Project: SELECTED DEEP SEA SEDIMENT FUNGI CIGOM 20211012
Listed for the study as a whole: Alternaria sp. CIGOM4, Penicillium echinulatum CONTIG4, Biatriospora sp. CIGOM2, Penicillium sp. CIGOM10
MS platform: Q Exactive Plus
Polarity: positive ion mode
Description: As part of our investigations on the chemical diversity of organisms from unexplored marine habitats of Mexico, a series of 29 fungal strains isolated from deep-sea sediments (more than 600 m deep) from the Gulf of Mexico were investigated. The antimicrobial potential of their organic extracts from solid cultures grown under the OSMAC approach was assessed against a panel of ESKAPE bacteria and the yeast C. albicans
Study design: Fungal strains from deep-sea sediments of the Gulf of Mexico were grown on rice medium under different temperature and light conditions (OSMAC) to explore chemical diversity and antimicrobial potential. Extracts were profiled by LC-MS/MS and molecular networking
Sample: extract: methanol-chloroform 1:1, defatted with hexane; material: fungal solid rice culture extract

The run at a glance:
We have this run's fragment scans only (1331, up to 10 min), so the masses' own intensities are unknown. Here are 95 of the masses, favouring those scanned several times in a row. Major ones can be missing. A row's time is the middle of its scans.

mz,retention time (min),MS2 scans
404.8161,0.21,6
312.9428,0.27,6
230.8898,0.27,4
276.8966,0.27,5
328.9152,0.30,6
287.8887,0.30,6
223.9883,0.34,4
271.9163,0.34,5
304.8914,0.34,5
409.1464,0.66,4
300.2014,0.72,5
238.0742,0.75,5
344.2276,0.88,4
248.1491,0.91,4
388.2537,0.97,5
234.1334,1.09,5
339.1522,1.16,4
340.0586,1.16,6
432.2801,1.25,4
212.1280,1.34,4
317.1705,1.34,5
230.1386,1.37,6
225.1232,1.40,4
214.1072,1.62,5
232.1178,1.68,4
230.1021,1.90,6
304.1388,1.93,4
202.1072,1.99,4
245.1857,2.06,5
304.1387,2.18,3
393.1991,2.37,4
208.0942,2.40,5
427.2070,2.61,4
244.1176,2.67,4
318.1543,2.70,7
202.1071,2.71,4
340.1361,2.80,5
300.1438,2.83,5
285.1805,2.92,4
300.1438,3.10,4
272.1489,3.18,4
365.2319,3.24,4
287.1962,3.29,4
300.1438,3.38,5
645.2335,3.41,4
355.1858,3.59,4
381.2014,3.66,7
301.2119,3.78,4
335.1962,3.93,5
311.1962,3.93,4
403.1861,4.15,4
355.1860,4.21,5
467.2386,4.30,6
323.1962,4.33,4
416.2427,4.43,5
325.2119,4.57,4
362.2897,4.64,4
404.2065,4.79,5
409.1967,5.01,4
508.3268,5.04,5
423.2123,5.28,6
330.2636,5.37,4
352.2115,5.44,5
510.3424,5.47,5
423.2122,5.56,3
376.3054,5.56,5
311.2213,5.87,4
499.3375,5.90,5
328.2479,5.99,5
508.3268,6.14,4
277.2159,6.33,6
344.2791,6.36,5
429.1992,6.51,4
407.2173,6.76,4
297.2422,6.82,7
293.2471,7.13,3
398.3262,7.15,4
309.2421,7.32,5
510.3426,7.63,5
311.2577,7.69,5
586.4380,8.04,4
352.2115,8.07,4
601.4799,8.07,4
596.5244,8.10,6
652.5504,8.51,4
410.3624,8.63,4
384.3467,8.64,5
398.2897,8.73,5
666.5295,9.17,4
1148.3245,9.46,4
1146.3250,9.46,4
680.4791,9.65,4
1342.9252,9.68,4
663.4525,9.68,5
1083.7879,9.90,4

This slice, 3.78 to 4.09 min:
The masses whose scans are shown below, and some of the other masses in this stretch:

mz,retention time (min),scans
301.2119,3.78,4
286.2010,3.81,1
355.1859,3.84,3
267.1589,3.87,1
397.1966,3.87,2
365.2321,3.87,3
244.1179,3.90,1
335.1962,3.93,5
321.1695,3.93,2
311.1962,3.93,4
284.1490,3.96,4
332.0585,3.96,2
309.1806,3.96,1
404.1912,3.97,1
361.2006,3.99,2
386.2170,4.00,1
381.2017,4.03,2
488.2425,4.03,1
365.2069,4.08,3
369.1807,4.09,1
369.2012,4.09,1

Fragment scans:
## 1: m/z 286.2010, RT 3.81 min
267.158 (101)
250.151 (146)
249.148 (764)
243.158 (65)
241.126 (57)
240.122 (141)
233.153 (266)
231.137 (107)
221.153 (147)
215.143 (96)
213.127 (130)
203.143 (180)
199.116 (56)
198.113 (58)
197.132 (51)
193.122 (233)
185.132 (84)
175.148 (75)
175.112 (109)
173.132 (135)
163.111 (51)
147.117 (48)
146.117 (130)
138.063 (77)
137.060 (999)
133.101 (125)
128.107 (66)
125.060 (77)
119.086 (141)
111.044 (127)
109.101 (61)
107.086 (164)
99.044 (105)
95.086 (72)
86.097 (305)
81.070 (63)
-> The ion is C15H28NO4+. Confidence 0.99.
Peak assignments: 221.153: C14H21O2+; 215.143: C15H19O+; 203.143: C14H19O+; 198.113: C10H16NO3+ (loss of C5H12O); 197.132: C15H17+; 193.122: C12H17O2+; 185.132: C14H17+; 175.148: C13H19+; 175.112: C12H15O+; 173.132: C13H17+; 147.117: C11H15+; 137.060: C8H9O2+; 133.101: C10H13+; 125.060: C7H9O2+ (loss of C8H19NO2); 119.086: C9H11+; 111.044: C6H7O2+ (loss of C9H21NO2); 109.101: C8H13+ (loss of C7H15NO4); 107.086: C8H11+ (loss of C7H17NO4); 99.044: C5H7O2+ (loss of C10H21NO2); 95.086: C7H11+ (loss of C8H17NO4); 81.070: C6H9+

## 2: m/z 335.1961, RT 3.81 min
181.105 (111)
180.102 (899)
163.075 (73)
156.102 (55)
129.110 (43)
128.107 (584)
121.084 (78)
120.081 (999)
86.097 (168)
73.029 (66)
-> Tentatively COC(=O)C(Cc1ccccc1)NC(=O)C(CC(C)C)NC(C)=O or a related isomer (C18H26N2O4, [M+H]+). Confidence 0.62. Likely class: Carboxylic acids and derivatives.
Peak assignments: 180.102: C10H14NO2+ (loss of C8H13NO2); 163.075: C10H11O2+ (loss of C8H16N2O2); 156.102: C8H14NO2+ (loss of C10H13NO2); 128.107: C7H14NO+; 120.081: C8H10N+; 86.097: C5H12N+; 73.029: C3H5O2+

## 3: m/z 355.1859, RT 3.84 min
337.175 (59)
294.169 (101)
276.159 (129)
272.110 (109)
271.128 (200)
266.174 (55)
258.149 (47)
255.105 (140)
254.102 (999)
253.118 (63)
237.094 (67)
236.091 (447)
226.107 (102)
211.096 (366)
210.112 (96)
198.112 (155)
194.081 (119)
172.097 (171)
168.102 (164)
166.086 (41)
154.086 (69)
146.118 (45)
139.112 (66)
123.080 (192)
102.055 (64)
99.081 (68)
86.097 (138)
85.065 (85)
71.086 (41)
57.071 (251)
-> Best ion formula, uncertain: C17H27N2O6+. Confidence 0.56.
Peak assignments: 258.149: C16H20NO2+; 254.102: C12H16NO5+ (loss of C5H11NO); 253.118: C12H17N2O4+ (loss of C5H10O2); 236.091: C12H14NO4+ (loss of C5H13NO2); 226.107: C11H16NO4+ (loss of C6H11NO2); 211.096: C11H15O4+ (loss of C6H12N2O2); 210.112: C11H16NO3+ (loss of C6H11NO3); 198.112: C10H16NO3+ (loss of C7H11NO3); 194.081: C10H12NO3+ (loss of C7H15NO3); 172.097: C8H14NO3+ (loss of C9H13NO3); 168.102: C9H14NO2+ (loss of C8H13NO4); 166.086: C9H12NO2+ (loss of C8H15NO4); 146.118: C7H16NO2+; 139.112: C9H15O+; 123.080: C8H11O+; 102.055: C4H8NO2+; 99.081: C6H11O+; 86.097: C5H12N+; 85.065: C5H9O+; 71.086: C5H11+; 57.071: C4H9+

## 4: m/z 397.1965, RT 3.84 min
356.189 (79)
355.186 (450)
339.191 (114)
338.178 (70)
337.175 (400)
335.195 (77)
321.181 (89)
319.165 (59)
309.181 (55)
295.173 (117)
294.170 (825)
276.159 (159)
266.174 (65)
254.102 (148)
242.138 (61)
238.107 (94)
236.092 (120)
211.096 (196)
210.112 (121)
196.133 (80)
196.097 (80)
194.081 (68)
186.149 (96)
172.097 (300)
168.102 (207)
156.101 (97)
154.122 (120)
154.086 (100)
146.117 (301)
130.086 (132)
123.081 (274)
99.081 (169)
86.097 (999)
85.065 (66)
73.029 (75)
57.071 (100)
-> Neutral losses: C2H4O2 to 337.175. Fragments with one fitting formula: 172.097 C8H14NO3+, 154.086 C8H12NO2+, 146.117 C7H16NO2+, 130.086 C6H12NO2+, 123.081 C8H11O+, 99.081 C6H11O+, 86.097 C5H12N+, 85.065 C5H9O+. Often a marker: 86.097 (leucine or isoleucine immonium); isomers are possible. No confident formula. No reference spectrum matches.

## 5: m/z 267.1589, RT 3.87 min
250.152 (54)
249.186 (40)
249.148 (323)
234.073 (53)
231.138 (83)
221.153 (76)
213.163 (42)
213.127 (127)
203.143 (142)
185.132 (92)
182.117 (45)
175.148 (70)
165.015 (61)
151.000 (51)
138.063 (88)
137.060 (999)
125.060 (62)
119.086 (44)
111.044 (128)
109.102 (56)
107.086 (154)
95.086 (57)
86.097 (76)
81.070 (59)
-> The ion is C15H23O4+. Confidence 1.00.
Peak assignments: 231.138: C15H19O2+ (loss of 2 H2O); 221.153: C14H21O2+ (loss of CH2O2); 213.127: C15H17O+ (loss of 3 H2O); 203.143: C14H19O+ (loss of CH2O2 + H2O); 185.132: C14H17+; 175.148: C13H19+ (loss of C2H4O4); 137.060: C8H9O2+ (loss of C7H14O2); 125.060: C7H9O2+ (loss of C8H14O2); 119.086: C9H11+ (loss of C6H12O4); 111.044: C6H7O2+ (loss of C9H16O2); 109.102: C8H13+ (loss of C7H10O4); 107.086: C8H11+ (loss of C7H12O4); 95.086: C7H11+ (loss of C8H12O4); 81.070: C6H9+ (loss of C9H14O4)

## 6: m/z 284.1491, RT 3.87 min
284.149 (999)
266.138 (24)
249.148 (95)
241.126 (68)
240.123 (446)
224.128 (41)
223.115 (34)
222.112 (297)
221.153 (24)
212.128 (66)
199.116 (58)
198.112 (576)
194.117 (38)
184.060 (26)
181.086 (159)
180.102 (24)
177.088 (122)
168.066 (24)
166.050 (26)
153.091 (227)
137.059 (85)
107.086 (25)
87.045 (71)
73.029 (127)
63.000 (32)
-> Ion C14H22NO5+, likely [M+H]+ of C14H21NO5; structure open. Confidence 0.92.
Peak assignments: 284.149: precursor; 240.123: C12H18NO4+ (loss of C2H4O); 224.128: C12H18NO3+ (loss of C2H4O2); 222.112: C12H16NO3+ (loss of C2H6O2); 212.128: C11H18NO3+ (loss of C3H4O2); 198.112: C10H16NO3+ (loss of C4H6O2); 194.117: C11H16NO2+ (loss of C3H6O3); 181.086: C10H13O3+ (loss of C4H9NO2); 180.102: C10H14NO2+ (loss of C4H8O3); 168.066: C8H10NO3+ (loss of C6H12O2); 166.050: C8H8NO3+ (loss of C6H14O2); 153.091: C9H13O2+ (loss of C5H9NO3); 137.059: C8H9O2+ (loss of C6H13NO3); 107.086: C8H11+ (loss of C6H11NO5); 87.045: C4H7O2+ (loss of C10H15NO3); 73.029: C3H5O2+

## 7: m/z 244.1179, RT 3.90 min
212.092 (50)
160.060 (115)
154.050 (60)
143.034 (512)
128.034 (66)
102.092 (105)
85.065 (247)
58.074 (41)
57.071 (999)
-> The ion is C11H18NO5+. Confidence 0.94.
Peak assignments: 212.092: C10H14NO4+ (loss of CH4O); 160.060: C6H10NO4+ (loss of C5H8O); 154.050: C7H8NO3+ (loss of C4H10O2); 143.034: C6H7O4+ (loss of C5H11NO); 128.034: C5H6NO3+ (loss of C6H12O2); 102.092: C5H12NO+ (loss of C6H6O4); 85.065: C5H9O+ (loss of C6H9NO4); 57.071: C4H9+ (loss of C7H9NO5)

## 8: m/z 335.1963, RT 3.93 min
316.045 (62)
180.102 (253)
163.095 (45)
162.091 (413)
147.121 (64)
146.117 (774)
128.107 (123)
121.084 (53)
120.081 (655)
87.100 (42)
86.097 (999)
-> Ion C18H27N2O4+, likely [M+H]+ of C18H26N2O4; structure open. Confidence 0.99. Likely class: Carboxylic acids and derivatives.
Peak assignments: 180.102: C10H14NO2+ (loss of C8H13NO2); 162.091: C10H12NO+ (loss of C8H15NO3); 146.117: C7H16NO2+ (loss of C11H11NO2); 128.107: C7H14NO+; 120.081: C8H10N+; 86.097: C5H12N+

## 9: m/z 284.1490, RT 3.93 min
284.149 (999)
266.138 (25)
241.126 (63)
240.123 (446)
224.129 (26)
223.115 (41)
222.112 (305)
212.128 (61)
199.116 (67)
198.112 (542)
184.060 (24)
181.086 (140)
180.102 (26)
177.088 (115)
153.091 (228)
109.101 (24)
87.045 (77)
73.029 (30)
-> Ion C14H22NO5+, likely [M+H]+ of C14H21NO5; structure open. Confidence 0.93.
Peak assignments: 284.149: precursor; 266.138: C14H20NO4+ (loss of H2O); 240.123: C12H18NO4+ (loss of C2H4O); 224.129: C12H18NO3+ (loss of C2H4O2); 222.112: C12H16NO3+ (loss of C2H6O2); 212.128: C11H18NO3+ (loss of C3H4O2); 198.112: C10H16NO3+ (loss of C4H6O2); 184.060: C8H10NO4+ (loss of C6H12O); 181.086: C10H13O3+ (loss of C4H9NO2); 180.102: C10H14NO2+ (loss of C4H8O3); 153.091: C9H13O2+ (loss of C5H9NO3); 109.101: C8H13+ (loss of C6H9NO5); 87.045: C4H7O2+ (loss of C10H15NO3); 73.029: C3H5O2+

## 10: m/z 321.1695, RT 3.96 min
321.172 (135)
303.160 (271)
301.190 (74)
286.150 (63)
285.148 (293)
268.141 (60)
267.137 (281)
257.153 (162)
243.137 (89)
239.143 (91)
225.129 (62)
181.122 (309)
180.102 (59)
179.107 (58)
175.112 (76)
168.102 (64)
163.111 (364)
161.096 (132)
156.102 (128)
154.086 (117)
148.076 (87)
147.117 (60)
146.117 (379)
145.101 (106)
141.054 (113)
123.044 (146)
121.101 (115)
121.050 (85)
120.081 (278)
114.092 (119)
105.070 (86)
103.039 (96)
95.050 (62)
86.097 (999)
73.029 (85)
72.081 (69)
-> Neutral losses: H2O to 303.160, 2 H2O to 285.148, CH2O2 + H2O to 257.153. Fragments with one fitting formula: 154.086 C8H12NO2+, 147.117 C11H15+, 141.054 C7H9O3+, 123.044 C7H7O2+, 121.101 C9H13+, 121.050 C4H9O4+, 120.081 C8H10N+, 114.092 C6H12NO+, 105.070 C8H9+, 103.039 C4H7O3+, 95.050 C6H7O+, 86.097 C5H12N+. Often a marker: 120.081 (phenylalanine immonium), 86.097 (leucine or isoleucine immonium); isomers are possible. No confident formula. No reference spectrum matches.

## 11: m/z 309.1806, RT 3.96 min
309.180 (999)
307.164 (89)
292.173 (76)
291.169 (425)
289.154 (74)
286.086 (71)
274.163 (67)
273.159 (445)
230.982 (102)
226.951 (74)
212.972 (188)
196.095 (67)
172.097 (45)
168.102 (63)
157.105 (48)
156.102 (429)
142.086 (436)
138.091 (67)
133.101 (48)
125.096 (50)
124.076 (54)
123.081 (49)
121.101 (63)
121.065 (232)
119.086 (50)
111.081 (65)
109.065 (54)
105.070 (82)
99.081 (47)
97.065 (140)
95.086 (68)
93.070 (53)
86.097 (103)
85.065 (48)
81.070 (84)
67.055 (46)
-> Best ion formula, uncertain: C16H25N2O4+. Confidence 0.59.
Peak assignments: 309.180: precursor; 172.097: C8H14NO3+ (loss of C8H11NO); 168.102: C9H14NO2+ (loss of C7H11NO2); 156.102: C8H14NO2+ (loss of C8H11NO2); 142.086: C7H12NO2+ (loss of C9H13NO2); 138.091: C8H12NO+ (loss of C8H13NO3); 133.101: C10H13+ (loss of C6H12N2O4); 125.096: C8H13O+ (loss of C8H12N2O3); 124.076: C7H10NO+ (loss of C9H15NO3); 123.081: C8H11O+ (loss of C8H14N2O3); 121.101: C9H13+ (loss of C7H12N2O4); 121.065: C8H9O+ (loss of C8H16N2O3); 119.086: C9H11+ (loss of C7H14N2O4); 111.081: C7H11O+ (loss of C9H14N2O3); 109.065: C7H9O+; 105.070: C8H9+; 99.081: C6H11O+; 97.065: C6H9O+; 95.086: C7H11+; 93.070: C7H9+; 86.097: C5H12N+; 85.065: C5H9O+; 81.070: C6H9+; 67.055: C5H7+

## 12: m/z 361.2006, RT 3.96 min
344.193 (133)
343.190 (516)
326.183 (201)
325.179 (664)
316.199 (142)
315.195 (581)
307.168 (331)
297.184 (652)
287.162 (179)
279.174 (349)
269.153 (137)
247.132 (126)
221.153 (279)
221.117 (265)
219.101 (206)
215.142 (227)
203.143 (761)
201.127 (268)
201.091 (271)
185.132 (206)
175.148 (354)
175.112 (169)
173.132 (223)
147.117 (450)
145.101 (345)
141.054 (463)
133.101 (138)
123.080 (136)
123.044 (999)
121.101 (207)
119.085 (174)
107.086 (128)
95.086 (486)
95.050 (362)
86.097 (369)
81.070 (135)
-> Neutral losses: CH2O2 to 315.195, CH2O2 + H2O to 297.184, C6H10O4 to 215.142. Fragments with one fitting formula: 145.101 C11H13+, 141.054 C7H9O3+, 123.080 C8H11O+, 123.044 C7H7O2+, 121.101 C9H13+, 119.085 C9H11+, 107.086 C8H11+, 95.086 C7H11+, 95.050 C6H7O+, 86.097 C5H12N+, 81.070 C6H9+. Often a marker: 86.097 (leucine or isoleucine immonium); isomers are possible. No confident formula. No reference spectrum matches.

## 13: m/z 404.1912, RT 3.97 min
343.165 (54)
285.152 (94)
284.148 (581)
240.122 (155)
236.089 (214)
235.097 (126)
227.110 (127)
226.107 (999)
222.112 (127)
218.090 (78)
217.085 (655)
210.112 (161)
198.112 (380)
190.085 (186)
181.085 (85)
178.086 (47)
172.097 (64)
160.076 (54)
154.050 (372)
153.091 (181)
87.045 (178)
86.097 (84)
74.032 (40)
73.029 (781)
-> Fragments with one fitting formula: 172.097 C8H14NO3+, 160.076 C10H10NO+, 87.045 C4H7O2+, 86.097 C5H12N+. No confident formula. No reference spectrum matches.

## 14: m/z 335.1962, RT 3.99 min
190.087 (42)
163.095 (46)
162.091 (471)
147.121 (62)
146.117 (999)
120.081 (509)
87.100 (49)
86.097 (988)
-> Ion C18H27N2O4+, likely [M+H]+ of C18H26N2O4; structure open. Confidence 0.99. Likely class: Carboxylic acids and derivatives.
Peak assignments: 190.087: C11H12NO2+ (loss of C7H15NO2); 162.091: C10H12NO+ (loss of C8H15NO3); 146.117: C7H16NO2+ (loss of C11H11NO2); 120.081: C8H10N+; 86.097: C5H12N+

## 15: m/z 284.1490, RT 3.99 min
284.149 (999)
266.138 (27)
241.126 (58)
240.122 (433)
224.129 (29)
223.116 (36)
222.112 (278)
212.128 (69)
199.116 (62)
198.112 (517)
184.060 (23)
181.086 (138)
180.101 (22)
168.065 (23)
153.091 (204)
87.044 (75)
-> Ion C14H22NO5+, likely [M+H]+ of C14H21NO5; structure open. Confidence 0.94.
Peak assignments: 284.149: precursor; 266.138: C14H20NO4+ (loss of H2O); 224.129: C12H18NO3+ (loss of C2H4O2); 222.112: C12H16NO3+ (loss of C2H6O2); 212.128: C11H18NO3+ (loss of C3H4O2); 198.112: C10H16NO3+ (loss of C4H6O2); 184.060: C8H10NO4+ (loss of C6H12O); 181.086: C10H13O3+ (loss of C4H9NO2); 180.101: C10H14NO2+ (loss of C4H8O3); 168.065: C8H10NO3+ (loss of C6H12O2); 153.091: C9H13O2+ (loss of C5H9NO3); 87.044: C4H7O2+ (loss of C10H15NO3)

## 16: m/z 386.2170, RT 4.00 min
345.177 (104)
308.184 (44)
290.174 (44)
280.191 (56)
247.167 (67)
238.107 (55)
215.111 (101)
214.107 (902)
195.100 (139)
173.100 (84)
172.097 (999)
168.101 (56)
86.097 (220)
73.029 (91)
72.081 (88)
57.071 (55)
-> Ion C19H32NO7+, likely [M+H]+ of C19H31NO7; structure open. Confidence 0.75.
Peak assignments: 280.191: C16H26NO3+ (loss of C3H6O4); 238.107: C12H16NO4+ (loss of C7H16O3); 214.107: C10H16NO4+ (loss of C9H16O3); 172.097: C8H14NO3+; 168.101: C9H14NO2+; 86.097: C5H12N+; 73.029: C3H5O2+; 72.081: C4H10N+; 57.071: C4H9+

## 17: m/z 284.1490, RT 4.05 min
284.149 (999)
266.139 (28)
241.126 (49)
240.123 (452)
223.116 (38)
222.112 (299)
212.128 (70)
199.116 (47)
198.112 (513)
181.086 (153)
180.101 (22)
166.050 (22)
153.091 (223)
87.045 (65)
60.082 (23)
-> Ion C14H22NO5+, likely [M+H]+ of C14H21NO5; structure open. Confidence 0.94.
Peak assignments: 284.149: precursor; 266.139: C14H20NO4+ (loss of H2O); 240.123: C12H18NO4+ (loss of C2H4O); 222.112: C12H16NO3+ (loss of C2H6O2); 198.112: C10H16NO3+ (loss of C4H6O2); 181.086: C10H13O3+ (loss of C4H9NO2); 180.101: C10H14NO2+ (loss of C4H8O3); 166.050: C8H8NO3+ (loss of C6H14O2); 153.091: C9H13O2+ (loss of C5H9NO3); 87.045: C4H7O2+ (loss of C10H15NO3)

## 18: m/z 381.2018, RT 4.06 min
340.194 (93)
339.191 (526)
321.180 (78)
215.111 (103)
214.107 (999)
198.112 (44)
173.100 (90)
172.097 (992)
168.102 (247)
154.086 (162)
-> Best ion formula, uncertain: C19H29N2O6+. Confidence 0.74.
Peak assignments: 214.107: C10H16NO4+ (loss of C9H13NO2); 198.112: C10H16NO3+ (loss of C9H13NO3); 172.097: C8H14NO3+; 168.102: C9H14NO2+; 154.086: C8H12NO2+

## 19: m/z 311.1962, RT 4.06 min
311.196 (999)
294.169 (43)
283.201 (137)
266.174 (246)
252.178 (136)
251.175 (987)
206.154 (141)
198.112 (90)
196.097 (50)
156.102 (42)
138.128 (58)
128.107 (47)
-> Ion C16H27N2O4+, likely [M+H]+ of C16H26N2O4; structure open.

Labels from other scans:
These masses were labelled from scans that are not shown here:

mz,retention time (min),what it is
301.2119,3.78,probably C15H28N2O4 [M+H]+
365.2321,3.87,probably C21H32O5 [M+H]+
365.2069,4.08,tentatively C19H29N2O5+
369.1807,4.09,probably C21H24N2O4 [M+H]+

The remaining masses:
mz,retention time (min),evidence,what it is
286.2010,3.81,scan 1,C15H28NO4+
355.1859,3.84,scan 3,tentatively C17H27N2O6+
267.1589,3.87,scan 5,C15H23O4+
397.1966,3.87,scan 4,unknown
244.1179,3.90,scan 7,C11H18NO5+
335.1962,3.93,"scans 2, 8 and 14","tentatively COC(=O)C(Cc1ccccc1)NC(=O)C(CC(C)C)NC(C)=O or an isomer, C18H26N2O4 [M+H]+"
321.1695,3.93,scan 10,unknown
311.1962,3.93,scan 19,probably C16H26N2O4 [M+H]+
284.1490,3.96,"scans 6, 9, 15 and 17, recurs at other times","probably C14H21NO5 [M+H]+ (perhaps background, or a peak's tail)"
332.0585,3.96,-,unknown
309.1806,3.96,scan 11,tentatively C16H25N2O4+
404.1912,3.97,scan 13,unknown
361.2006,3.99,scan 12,unknown
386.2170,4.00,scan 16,probably C19H31NO7 [M+H]+
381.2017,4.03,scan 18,tentatively C19H29N2O6+
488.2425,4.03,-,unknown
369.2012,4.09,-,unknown